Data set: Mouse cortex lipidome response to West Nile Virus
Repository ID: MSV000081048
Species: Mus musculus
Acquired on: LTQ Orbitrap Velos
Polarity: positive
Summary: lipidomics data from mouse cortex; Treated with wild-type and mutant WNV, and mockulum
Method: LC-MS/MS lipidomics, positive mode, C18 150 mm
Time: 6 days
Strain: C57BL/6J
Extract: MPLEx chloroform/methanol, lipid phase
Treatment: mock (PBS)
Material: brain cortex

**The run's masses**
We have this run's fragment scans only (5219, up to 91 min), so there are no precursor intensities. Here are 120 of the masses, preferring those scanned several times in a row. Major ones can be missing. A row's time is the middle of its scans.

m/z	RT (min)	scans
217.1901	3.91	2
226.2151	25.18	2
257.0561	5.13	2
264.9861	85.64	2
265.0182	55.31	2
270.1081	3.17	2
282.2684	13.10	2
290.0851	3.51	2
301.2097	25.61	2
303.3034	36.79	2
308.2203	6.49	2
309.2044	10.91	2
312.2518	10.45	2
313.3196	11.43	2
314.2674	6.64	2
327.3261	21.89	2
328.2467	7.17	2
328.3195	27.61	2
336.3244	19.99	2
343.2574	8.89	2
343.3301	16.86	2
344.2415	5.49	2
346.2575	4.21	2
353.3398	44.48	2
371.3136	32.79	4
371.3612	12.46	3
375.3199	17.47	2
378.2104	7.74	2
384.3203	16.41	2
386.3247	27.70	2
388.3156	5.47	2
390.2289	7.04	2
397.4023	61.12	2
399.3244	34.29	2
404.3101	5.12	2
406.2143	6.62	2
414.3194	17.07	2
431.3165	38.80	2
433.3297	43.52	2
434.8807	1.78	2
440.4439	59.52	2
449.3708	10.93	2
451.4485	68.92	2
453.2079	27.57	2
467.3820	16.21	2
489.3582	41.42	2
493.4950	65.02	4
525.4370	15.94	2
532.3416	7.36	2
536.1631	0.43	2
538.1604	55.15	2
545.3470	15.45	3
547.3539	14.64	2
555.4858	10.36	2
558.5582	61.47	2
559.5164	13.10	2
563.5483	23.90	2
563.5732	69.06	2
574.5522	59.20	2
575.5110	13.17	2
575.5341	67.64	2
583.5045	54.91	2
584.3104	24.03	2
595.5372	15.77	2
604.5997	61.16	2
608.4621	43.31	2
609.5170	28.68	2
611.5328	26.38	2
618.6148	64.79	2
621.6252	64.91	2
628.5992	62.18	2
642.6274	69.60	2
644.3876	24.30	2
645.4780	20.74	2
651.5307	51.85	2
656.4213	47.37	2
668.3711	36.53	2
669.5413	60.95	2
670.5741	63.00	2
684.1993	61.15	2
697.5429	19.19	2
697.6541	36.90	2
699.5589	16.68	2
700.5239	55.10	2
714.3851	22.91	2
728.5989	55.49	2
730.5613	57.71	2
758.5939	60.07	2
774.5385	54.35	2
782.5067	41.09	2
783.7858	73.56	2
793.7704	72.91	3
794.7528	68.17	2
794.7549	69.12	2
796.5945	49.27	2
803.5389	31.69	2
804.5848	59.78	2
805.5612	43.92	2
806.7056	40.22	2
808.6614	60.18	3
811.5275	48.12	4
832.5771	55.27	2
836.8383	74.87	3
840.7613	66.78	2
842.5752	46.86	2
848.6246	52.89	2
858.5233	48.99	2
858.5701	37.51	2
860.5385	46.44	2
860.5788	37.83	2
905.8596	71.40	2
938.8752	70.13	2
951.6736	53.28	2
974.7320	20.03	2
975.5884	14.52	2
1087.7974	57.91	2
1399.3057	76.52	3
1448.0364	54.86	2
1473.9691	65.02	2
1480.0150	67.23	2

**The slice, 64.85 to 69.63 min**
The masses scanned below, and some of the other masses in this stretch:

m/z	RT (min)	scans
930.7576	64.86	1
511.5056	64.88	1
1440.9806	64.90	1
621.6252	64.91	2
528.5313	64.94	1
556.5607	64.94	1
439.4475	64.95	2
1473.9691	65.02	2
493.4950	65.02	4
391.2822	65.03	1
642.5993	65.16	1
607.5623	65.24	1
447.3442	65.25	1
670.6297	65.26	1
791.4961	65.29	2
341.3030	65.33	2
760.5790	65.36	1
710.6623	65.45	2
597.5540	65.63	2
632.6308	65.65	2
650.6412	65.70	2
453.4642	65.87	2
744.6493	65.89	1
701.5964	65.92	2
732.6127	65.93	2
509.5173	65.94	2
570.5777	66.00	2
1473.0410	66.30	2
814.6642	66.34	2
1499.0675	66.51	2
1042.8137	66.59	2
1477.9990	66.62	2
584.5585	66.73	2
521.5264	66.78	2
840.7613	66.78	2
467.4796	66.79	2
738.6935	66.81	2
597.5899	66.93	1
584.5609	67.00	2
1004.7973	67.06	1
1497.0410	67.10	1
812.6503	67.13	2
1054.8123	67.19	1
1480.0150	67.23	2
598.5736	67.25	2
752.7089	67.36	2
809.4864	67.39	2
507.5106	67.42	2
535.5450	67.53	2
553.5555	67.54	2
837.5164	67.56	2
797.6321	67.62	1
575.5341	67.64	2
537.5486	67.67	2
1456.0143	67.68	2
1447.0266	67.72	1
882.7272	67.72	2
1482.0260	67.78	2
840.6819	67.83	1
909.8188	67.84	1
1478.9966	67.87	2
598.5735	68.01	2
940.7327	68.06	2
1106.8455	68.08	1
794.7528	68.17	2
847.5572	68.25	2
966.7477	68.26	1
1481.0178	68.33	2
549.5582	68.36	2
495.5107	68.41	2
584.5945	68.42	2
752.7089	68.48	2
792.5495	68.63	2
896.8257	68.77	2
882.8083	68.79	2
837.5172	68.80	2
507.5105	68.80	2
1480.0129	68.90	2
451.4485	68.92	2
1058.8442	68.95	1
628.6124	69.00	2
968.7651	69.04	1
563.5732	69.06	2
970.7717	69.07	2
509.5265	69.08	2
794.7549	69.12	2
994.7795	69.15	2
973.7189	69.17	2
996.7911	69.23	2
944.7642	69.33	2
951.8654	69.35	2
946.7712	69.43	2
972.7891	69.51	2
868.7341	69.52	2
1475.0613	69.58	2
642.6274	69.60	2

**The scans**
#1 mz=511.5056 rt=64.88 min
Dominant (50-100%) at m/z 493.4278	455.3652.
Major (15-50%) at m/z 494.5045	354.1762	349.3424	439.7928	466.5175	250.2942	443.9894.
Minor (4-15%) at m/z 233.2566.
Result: Best ion formula, uncertain: C33H67O3+. This scan alone may not settle the call.

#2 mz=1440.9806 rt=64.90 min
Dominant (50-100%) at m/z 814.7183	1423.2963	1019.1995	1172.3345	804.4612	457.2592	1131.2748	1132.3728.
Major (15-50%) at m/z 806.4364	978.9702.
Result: Best ion formula, uncertain: C79H144NO17P2+. This scan alone may not settle the call. Much of the strong signal is not assigned to this ion.

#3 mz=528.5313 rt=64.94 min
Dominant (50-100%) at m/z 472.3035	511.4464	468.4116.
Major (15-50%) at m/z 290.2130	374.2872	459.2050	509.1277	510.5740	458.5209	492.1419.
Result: Best ion formula, uncertain: C33H70NO3+. This scan alone may not settle the call.

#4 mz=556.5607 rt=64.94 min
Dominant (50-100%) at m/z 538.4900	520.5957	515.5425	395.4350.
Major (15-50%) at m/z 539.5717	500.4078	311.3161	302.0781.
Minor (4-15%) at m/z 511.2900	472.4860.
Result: Best ion formula, uncertain: C35H74NO3+. This scan alone may not settle the call.

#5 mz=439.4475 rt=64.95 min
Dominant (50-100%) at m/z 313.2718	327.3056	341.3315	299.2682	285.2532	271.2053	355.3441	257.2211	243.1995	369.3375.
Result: Composition C29H59O2+; not identified further. This scan alone may not settle the call. Much of the strong signal is not assigned to this ion.

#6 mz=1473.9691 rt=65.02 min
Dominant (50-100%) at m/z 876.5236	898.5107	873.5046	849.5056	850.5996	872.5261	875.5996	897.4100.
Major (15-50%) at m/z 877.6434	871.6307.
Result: Best ion formula, uncertain: C81H144NaO17P2+. This scan alone may not settle the call. Much of the strong signal is not assigned to this ion.

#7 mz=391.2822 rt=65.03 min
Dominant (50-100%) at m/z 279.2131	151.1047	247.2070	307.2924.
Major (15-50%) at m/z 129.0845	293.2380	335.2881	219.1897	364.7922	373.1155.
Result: Best ion formula, uncertain: C24H39O4+. This scan alone may not settle the call.

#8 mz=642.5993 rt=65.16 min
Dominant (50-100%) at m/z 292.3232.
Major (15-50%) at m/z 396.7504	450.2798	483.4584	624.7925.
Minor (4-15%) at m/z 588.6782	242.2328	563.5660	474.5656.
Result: Best ion formula, uncertain: C39H80NO5+.

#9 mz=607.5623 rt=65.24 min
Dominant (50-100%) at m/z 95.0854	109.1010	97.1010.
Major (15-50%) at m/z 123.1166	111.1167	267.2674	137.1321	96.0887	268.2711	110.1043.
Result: Composition C39H75O4+; not identified further.
Peaks:
  m/z 95.0854 C7H11+
  m/z 97.1010 C7H13+
  m/z 109.1010 C8H13+
  m/z 111.1167 C8H15+
  m/z 123.1166 C9H15+
  m/z 137.1321 C10H17+
  m/z 267.2674 C18H35O+

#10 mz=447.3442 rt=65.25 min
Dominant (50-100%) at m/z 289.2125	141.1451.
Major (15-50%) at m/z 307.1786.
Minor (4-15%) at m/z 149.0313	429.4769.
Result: Best ion formula, uncertain: C28H47O4+. This scan alone may not settle the call. Much of the strong signal is not assigned to this ion.

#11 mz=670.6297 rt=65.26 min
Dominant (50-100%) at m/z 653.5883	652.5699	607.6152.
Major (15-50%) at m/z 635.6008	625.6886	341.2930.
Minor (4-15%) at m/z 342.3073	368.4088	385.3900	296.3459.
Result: Best ion formula, uncertain: C41H84NO5+.

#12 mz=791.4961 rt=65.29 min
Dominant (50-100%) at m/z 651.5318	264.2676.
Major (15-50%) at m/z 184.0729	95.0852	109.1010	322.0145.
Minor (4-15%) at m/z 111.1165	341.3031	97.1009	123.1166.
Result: Small ions: 123.1166 C9H15+, 111.1165 C8H15+, 109.1010 C8H13+, 97.1009 C7H13+, 95.0852 C7H11+.

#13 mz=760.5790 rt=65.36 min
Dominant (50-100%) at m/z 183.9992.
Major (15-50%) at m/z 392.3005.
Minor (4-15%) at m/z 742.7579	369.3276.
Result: Probably PC 34:1, C42H82NO8P, as [M+H]+.
Peaks:
  m/z 183.9992 C3H7NO6P+

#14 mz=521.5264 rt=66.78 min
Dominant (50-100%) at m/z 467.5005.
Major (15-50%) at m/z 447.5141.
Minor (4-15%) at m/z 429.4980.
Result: Likely inorganic or metal-containing ion. This scan alone may not settle the call.

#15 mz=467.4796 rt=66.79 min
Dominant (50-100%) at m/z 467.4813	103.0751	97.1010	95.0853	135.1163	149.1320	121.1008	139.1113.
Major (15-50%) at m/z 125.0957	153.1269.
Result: C31H63O2+; most likely C31H62O2 as [M+H]+. No structure assigned. Class: Fatty Acyls.
Candidates for C31H62O2 [M+H]+, with the chance of each:
  Methyl triacontanoate, CCCCCCCCCCCCCCCCCCCCCCCCCCCCCC(=O)OC, p=0.12
  not listed, p=0.88
Peaks:
  m/z 95.0853 C7H11+
  m/z 97.1010 C7H13+
  m/z 103.0751 C5H11O2+
  m/z 121.1008 C9H13+
  m/z 125.0957 C8H13O+
  m/z 135.1163 C10H15+
  m/z 139.1113 C9H15O+
  m/z 149.1320 C11H17+
  m/z 153.1269 C10H17O+
  m/z 467.4813 C31H63O2+ precursor

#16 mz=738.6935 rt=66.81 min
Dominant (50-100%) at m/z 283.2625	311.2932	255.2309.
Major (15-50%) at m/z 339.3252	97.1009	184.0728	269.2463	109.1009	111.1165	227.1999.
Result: Candidate ion formulas, none certain: C46H92NO5+, score 0.90. Top candidate: [M+NH4]+ of C46H88O5. If C46H92NO5+: assigned product ions: 339.3252 C22H43O2+, 311.2932 C20H39O2+, 283.2625 C18H35O2+, 269.2463 C17H33O2+, 255.2309 C16H31O2+, 227.1999 C14H27O2+, 111.1165 C8H15+, 109.1009 C8H13+, 97.1009 C7H13+.

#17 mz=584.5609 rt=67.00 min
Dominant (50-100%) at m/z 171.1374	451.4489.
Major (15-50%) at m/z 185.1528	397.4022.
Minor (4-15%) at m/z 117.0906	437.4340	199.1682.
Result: [M+NH4]+ of C36H70O4; a weak lead is FAHFA 36:0, CCCCCCCCCCCCCCCCCC(=O)OC(CCCCCCCCC)CCCCCCCC(=O)O or something close to it. This scan alone may not settle the call.
Peaks:
  m/z 117.0906 C6H13O2+
  m/z 171.1374 C10H19O2+
  m/z 185.1528 C11H21O2+
  m/z 199.1682 C12H23O2+
  m/z 397.4022 C26H53O2+
  m/z 437.4340 C29H57O2+
  m/z 451.4489 C30H59O2+

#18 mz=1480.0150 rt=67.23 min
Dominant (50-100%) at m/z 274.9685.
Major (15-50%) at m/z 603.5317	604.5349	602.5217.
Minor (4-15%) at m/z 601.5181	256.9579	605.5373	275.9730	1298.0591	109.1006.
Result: Best ion formula, uncertain: C81H150NaO17P2+. This scan alone may not settle the call.
Peaks:
  m/z 109.1006 C8H13+
  m/z 256.9579 C3H8NaO8P2+
  m/z 274.9685 C3H10NaO9P2+

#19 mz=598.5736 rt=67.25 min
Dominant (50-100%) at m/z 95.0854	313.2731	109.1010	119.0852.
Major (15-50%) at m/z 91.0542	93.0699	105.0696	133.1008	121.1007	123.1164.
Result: Best ion formula, uncertain: C37H76NO4+.
Peaks:
  m/z 91.0542 C7H7+
  m/z 93.0699 C7H9+
  m/z 95.0854 C7H11+
  m/z 105.0696 C8H9+
  m/z 109.1010 C8H13+
  m/z 119.0852 C9H11+
  m/z 121.1007 C9H13+
  m/z 123.1164 C9H15+
  m/z 133.1008 C10H13+
  m/z 313.2731 C19H37O3+

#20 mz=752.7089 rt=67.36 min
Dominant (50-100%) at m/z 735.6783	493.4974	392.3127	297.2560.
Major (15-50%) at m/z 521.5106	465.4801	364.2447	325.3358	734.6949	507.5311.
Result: Best ion formula, uncertain: C47H94NO5+.

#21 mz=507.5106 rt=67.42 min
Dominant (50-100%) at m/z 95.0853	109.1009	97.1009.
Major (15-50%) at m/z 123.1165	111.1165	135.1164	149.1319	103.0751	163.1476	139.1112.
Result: Best ion formula, uncertain: C34H67O2+.
Peaks:
  m/z 95.0853 C7H11+
  m/z 97.1009 C7H13+
  m/z 103.0751 C5H11O2+
  m/z 109.1009 C8H13+
  m/z 111.1165 C8H15+
  m/z 123.1165 C9H15+
  m/z 135.1164 C10H15+
  m/z 139.1112 C9H15O+
  m/z 149.1319 C11H17+
  m/z 163.1476 C12H19+

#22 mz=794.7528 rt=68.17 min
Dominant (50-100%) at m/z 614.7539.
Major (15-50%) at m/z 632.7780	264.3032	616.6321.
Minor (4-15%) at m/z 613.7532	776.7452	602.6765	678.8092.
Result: Best ion formula, uncertain: C50H100NO5+. This scan alone may not settle the call.

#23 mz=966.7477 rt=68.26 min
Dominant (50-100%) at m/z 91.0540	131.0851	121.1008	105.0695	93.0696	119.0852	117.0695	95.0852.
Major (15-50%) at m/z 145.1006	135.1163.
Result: Best ion formula, uncertain: C63H100NO6+.
Peaks:
  m/z 91.0540 C7H7+
  m/z 93.0696 C7H9+
  m/z 95.0852 C7H11+
  m/z 105.0695 C8H9+
  m/z 117.0695 C9H9+
  m/z 119.0852 C9H11+
  m/z 121.1008 C9H13+
  m/z 131.0851 C10H11+
  m/z 135.1163 C10H15+
  m/z 145.1006 C11H13+

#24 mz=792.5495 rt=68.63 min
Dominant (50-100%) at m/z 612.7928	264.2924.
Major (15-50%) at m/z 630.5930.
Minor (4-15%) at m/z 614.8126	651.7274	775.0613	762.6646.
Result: Best ion formula, uncertain: C45H79NO8P+.

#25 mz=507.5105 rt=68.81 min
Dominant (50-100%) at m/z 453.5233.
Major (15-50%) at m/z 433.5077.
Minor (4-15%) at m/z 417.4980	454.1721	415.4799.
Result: Best ion formula, uncertain: C34H67O2+. This scan alone may not settle the call. Much of the strong signal is not assigned to this ion.

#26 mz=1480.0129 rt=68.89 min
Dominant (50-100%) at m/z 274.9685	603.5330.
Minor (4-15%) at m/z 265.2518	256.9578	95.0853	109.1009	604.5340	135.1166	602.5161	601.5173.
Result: C81H150NaO17P2+; most likely C81H150O17P2 as [M+Na]+. No structure assigned.
Peaks:
  m/z 95.0853 C7H11+
  m/z 109.1009 C8H13+
  m/z 135.1166 C10H15+
  m/z 256.9578 C3H8NaO8P2+
  m/z 265.2518 C18H33O+
  m/z 274.9685 C3H10NaO9P2+

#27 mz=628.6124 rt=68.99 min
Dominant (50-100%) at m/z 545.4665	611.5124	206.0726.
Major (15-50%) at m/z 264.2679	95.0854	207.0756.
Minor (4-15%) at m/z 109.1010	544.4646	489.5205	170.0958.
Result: Small ions: 170.0958 C12H12N+, 109.1010 C8H13+, 95.0854 C7H11+.

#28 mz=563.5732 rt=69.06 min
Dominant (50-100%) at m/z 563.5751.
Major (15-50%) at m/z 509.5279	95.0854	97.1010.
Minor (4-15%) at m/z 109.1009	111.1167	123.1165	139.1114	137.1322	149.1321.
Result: Likely inorganic or metal-containing ion. This scan alone may not settle the call.

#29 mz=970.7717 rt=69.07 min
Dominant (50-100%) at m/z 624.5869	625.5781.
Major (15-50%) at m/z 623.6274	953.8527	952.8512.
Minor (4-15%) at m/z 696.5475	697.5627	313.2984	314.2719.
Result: Composition C63H102NO6+; not identified further. What was isolated is the M+2 isotope of that ion.

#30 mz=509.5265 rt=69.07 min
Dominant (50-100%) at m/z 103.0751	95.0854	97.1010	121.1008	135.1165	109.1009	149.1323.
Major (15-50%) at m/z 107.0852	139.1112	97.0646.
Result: [M+H]+ of C34H68O2; a weak lead is Methyl Tritriacontanoate, CCCCCCCCCCCCCCCCCCCCCCCCCCCCCCCCC(=O)OC or something close to it.
Candidates for C34H68O2 [M+H]+, with the chance of each:
  Methyl Tritriacontanoate, CCCCCCCCCCCCCCCCCCCCCCCCCCCCCCCCC(=O)OC, p=0.14
  decyl tetracosanoate, CCCCCCCCCCCCCCCCCCCCCCCC(=O)OCCCCCCCCCC, p=0.08
  octyl hexacosanoate, CCCCCCCCCCCCCCCCCCCCCCCCCC(=O)OCCCCCCCC, p=0.06
  not listed, p=0.72
Peaks:
  m/z 95.0854 C7H11+
  m/z 97.0646 C6H9O+
  m/z 97.1010 C7H13+
  m/z 103.0751 C5H11O2+
  m/z 107.0852 C8H11+
  m/z 109.1009 C8H13+
  m/z 121.1008 C9H13+
  m/z 135.1165 C10H15+
  m/z 139.1112 C9H15O+
  m/z 149.1323 C11H17+

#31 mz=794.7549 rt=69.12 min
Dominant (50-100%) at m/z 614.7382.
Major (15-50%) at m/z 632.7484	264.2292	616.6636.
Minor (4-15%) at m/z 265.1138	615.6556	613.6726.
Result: Best ion formula, uncertain: C50H100NO5+. This scan alone may not settle the call.

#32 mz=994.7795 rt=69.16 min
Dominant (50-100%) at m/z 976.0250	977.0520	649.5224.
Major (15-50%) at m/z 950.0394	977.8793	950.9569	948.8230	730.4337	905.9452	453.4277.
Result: Best ion formula, uncertain: C65H104NO6+.

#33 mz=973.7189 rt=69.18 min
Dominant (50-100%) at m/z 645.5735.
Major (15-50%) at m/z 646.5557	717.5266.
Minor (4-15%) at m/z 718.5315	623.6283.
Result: Best ion formula, uncertain: C63H98NaO6+. This scan alone may not settle the call.

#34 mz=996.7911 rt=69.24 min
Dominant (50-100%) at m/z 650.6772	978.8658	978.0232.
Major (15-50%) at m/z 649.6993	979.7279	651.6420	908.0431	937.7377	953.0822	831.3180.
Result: Best ion formula, uncertain: C65H106NO6+. This scan alone may not settle the call.

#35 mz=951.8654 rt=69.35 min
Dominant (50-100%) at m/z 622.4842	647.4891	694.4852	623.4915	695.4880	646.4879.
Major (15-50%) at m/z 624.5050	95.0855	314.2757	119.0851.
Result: Small ions: 119.0851 C9H11+, 95.0855 C7H11+.

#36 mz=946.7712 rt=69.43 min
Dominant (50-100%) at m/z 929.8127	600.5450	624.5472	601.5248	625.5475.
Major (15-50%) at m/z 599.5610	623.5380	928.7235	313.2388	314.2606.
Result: Best ion formula, uncertain: C61H102NO6+. What was isolated is the M+2 isotope of that ion.

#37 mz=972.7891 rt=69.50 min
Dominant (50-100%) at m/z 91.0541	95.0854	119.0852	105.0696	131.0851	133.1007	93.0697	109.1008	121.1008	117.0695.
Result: Small ions: 133.1007 C10H13+, 131.0851 C10H11+, 121.1008 C9H13+, 119.0852 C9H11+, 117.0695 C9H9+, 109.1008 C8H13+, 105.0696 C8H9+, 95.0854 C7H11+, 93.0697 C7H9+, 91.0541 C7H7+. Commonly read as 91.0541 (benzyl or tropylium), though other structures fit.

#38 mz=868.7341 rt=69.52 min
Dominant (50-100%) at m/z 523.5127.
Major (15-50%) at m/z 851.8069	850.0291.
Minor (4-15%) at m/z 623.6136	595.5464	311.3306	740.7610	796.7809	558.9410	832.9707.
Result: Best ion formula, uncertain: C55H98NO6+.

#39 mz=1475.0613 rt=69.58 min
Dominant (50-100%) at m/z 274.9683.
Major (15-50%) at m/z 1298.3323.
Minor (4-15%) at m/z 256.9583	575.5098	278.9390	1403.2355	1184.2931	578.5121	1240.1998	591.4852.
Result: Best ion formula, uncertain: C81H154NO17P2+.

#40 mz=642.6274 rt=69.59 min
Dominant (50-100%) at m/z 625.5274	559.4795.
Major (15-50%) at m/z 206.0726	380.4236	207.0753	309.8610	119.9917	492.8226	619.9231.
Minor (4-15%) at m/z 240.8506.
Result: Best ion formula, uncertain: C40H82NO4+. What was isolated is the M+2 isotope of that ion.

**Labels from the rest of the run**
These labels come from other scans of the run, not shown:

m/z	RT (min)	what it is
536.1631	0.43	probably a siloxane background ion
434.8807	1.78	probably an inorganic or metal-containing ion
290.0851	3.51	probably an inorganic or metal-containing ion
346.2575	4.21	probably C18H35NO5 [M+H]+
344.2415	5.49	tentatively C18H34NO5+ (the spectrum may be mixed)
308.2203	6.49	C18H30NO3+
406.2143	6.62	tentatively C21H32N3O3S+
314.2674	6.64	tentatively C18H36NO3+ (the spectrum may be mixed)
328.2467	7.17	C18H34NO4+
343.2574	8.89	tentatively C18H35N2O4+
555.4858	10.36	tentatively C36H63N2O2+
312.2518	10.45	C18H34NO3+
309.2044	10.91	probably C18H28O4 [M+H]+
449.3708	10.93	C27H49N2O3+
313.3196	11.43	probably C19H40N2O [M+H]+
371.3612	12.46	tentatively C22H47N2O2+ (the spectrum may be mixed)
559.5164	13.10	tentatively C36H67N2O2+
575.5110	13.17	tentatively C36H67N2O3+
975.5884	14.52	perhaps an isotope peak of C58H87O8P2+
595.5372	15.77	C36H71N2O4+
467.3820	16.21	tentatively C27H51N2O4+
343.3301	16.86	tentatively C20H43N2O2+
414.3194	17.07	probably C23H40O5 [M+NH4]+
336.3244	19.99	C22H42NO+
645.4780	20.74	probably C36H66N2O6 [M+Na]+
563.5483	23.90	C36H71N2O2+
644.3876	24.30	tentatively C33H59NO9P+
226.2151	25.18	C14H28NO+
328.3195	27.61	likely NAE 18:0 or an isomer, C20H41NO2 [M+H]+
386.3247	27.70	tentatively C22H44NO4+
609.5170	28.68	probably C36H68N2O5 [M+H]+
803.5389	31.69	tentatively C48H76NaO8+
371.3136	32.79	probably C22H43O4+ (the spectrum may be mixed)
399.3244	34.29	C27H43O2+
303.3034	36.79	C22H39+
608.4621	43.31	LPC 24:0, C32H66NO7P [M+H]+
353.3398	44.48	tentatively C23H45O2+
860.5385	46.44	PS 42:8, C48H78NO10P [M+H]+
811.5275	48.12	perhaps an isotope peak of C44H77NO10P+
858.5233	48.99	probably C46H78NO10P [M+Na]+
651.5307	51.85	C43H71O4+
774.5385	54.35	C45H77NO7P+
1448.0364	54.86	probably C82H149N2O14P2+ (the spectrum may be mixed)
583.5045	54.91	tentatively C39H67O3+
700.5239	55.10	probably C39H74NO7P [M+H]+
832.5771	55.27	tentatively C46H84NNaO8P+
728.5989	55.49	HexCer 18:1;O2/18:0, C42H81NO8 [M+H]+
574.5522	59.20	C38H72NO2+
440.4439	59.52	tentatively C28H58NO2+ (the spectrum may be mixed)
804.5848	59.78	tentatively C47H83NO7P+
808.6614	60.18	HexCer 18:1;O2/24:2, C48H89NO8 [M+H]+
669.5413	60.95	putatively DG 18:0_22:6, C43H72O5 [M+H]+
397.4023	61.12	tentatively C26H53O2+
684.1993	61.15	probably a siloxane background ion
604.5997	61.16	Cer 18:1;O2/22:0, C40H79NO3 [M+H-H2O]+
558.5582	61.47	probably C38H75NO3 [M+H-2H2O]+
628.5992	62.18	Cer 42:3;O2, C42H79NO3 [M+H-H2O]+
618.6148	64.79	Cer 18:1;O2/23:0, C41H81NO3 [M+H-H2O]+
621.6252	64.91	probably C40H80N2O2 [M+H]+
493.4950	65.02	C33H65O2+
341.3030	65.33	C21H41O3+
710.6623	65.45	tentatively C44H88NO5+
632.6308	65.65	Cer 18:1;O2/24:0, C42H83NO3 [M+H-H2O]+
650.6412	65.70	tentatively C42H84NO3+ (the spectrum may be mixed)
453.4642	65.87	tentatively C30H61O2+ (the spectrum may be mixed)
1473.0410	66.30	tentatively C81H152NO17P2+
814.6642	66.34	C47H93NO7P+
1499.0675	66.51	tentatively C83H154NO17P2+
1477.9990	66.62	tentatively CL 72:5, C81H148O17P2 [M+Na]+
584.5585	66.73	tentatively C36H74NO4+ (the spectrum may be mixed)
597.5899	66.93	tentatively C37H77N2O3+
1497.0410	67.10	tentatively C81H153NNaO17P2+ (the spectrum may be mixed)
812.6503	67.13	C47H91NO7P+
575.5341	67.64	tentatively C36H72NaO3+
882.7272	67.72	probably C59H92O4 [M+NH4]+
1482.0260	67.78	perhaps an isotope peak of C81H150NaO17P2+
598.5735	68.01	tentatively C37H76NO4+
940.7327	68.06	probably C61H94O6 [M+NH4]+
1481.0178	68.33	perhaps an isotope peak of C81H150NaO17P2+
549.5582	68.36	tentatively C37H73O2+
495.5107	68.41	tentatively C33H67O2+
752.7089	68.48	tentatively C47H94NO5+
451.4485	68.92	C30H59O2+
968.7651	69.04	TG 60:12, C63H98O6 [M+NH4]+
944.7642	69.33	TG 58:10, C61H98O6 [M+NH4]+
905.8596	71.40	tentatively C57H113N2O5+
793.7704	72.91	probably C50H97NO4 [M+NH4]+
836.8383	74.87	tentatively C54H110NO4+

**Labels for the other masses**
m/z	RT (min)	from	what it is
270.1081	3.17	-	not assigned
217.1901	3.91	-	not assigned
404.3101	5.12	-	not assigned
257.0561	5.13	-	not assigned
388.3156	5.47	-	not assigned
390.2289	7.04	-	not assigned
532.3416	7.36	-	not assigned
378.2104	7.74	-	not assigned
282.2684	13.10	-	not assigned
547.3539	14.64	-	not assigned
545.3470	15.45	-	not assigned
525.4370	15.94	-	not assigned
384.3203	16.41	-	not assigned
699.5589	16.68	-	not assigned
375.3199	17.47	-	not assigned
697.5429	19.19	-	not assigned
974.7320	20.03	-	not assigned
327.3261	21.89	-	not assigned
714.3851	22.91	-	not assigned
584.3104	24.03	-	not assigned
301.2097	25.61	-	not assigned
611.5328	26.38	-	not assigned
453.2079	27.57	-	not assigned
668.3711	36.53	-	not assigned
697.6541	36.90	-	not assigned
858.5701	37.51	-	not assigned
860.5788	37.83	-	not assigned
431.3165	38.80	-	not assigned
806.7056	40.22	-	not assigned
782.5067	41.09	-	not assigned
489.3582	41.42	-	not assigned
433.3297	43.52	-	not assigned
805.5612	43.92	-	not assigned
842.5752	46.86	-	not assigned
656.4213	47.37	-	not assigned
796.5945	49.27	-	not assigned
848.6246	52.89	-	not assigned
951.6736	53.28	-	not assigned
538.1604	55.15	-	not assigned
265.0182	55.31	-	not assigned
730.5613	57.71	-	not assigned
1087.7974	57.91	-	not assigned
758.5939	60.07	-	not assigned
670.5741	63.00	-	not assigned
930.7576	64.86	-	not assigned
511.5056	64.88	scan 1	tentatively C33H67O3+
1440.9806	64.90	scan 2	tentatively C79H144NO17P2+ (the spectrum may be mixed)
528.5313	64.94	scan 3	tentatively C33H70NO3+
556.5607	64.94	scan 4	tentatively C35H74NO3+
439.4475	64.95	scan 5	probably C29H59O2+ (the spectrum may be mixed)
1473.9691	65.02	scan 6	tentatively C81H144NaO17P2+ (the spectrum may be mixed)
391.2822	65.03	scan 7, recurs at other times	tentatively C24H39O4+ (perhaps background, or a peak's tail)
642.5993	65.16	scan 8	tentatively C39H80NO5+
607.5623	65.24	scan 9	C39H75O4+
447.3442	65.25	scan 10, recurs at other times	tentatively C28H47O4+ (the spectrum may be mixed) (perhaps background, or a peak's tail)
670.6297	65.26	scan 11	tentatively C41H84NO5+
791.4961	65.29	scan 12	not assigned
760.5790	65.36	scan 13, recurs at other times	likely PC 34:1, C42H82NO8P [M+H]+ (perhaps background, or a peak's tail)
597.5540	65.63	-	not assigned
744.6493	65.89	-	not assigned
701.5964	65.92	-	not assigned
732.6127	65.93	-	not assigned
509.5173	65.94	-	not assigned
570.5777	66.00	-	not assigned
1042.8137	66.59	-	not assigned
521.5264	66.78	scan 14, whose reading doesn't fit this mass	not assigned
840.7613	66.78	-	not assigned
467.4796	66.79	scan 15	probably C31H62O2 [M+H]+
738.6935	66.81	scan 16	not assigned
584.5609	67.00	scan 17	tentatively FAHFA 36:0 or an isomer, C36H70O4 [M+NH4]+
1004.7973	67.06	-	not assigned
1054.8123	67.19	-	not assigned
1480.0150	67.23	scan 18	tentatively C81H150NaO17P2+
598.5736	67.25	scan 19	tentatively C37H76NO4+
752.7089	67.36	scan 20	tentatively C47H94NO5+
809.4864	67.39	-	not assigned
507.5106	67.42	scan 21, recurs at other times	tentatively C34H67O2+ (perhaps background, or a peak's tail)
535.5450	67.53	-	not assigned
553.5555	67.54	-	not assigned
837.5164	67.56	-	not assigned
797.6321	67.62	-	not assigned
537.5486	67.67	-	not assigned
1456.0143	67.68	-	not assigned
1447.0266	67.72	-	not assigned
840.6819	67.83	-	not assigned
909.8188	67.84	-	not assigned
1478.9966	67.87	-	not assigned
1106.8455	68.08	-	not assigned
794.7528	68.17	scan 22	tentatively C50H100NO5+
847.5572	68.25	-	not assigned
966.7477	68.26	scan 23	tentatively C63H100NO6+
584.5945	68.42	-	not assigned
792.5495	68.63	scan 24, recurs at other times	tentatively C45H79NO8P+ (perhaps background, or a peak's tail)
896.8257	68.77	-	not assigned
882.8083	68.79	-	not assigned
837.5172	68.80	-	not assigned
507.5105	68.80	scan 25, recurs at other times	tentatively C34H67O2+ (the spectrum may be mixed) (perhaps background, or a peak's tail)
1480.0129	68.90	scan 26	probably C81H150O17P2 [M+Na]+
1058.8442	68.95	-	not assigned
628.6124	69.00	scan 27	not assigned
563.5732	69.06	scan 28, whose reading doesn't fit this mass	not assigned
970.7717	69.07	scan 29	perhaps an isotope peak of C63H102NO6+
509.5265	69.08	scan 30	tentatively Methyl Tritriacontanoate or an isomer, C34H68O2 [M+H]+
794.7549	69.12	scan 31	tentatively C50H100NO5+
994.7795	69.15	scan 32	tentatively C65H104NO6+
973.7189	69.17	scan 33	tentatively C63H98NaO6+
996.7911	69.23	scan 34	tentatively C65H106NO6+
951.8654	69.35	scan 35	not assigned
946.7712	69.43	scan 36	perhaps an isotope peak of C61H102NO6+
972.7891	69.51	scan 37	not assigned
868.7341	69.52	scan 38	tentatively C55H98NO6+
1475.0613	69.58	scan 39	tentatively C81H154NO17P2+
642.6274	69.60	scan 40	perhaps an isotope peak of C40H82NO4+
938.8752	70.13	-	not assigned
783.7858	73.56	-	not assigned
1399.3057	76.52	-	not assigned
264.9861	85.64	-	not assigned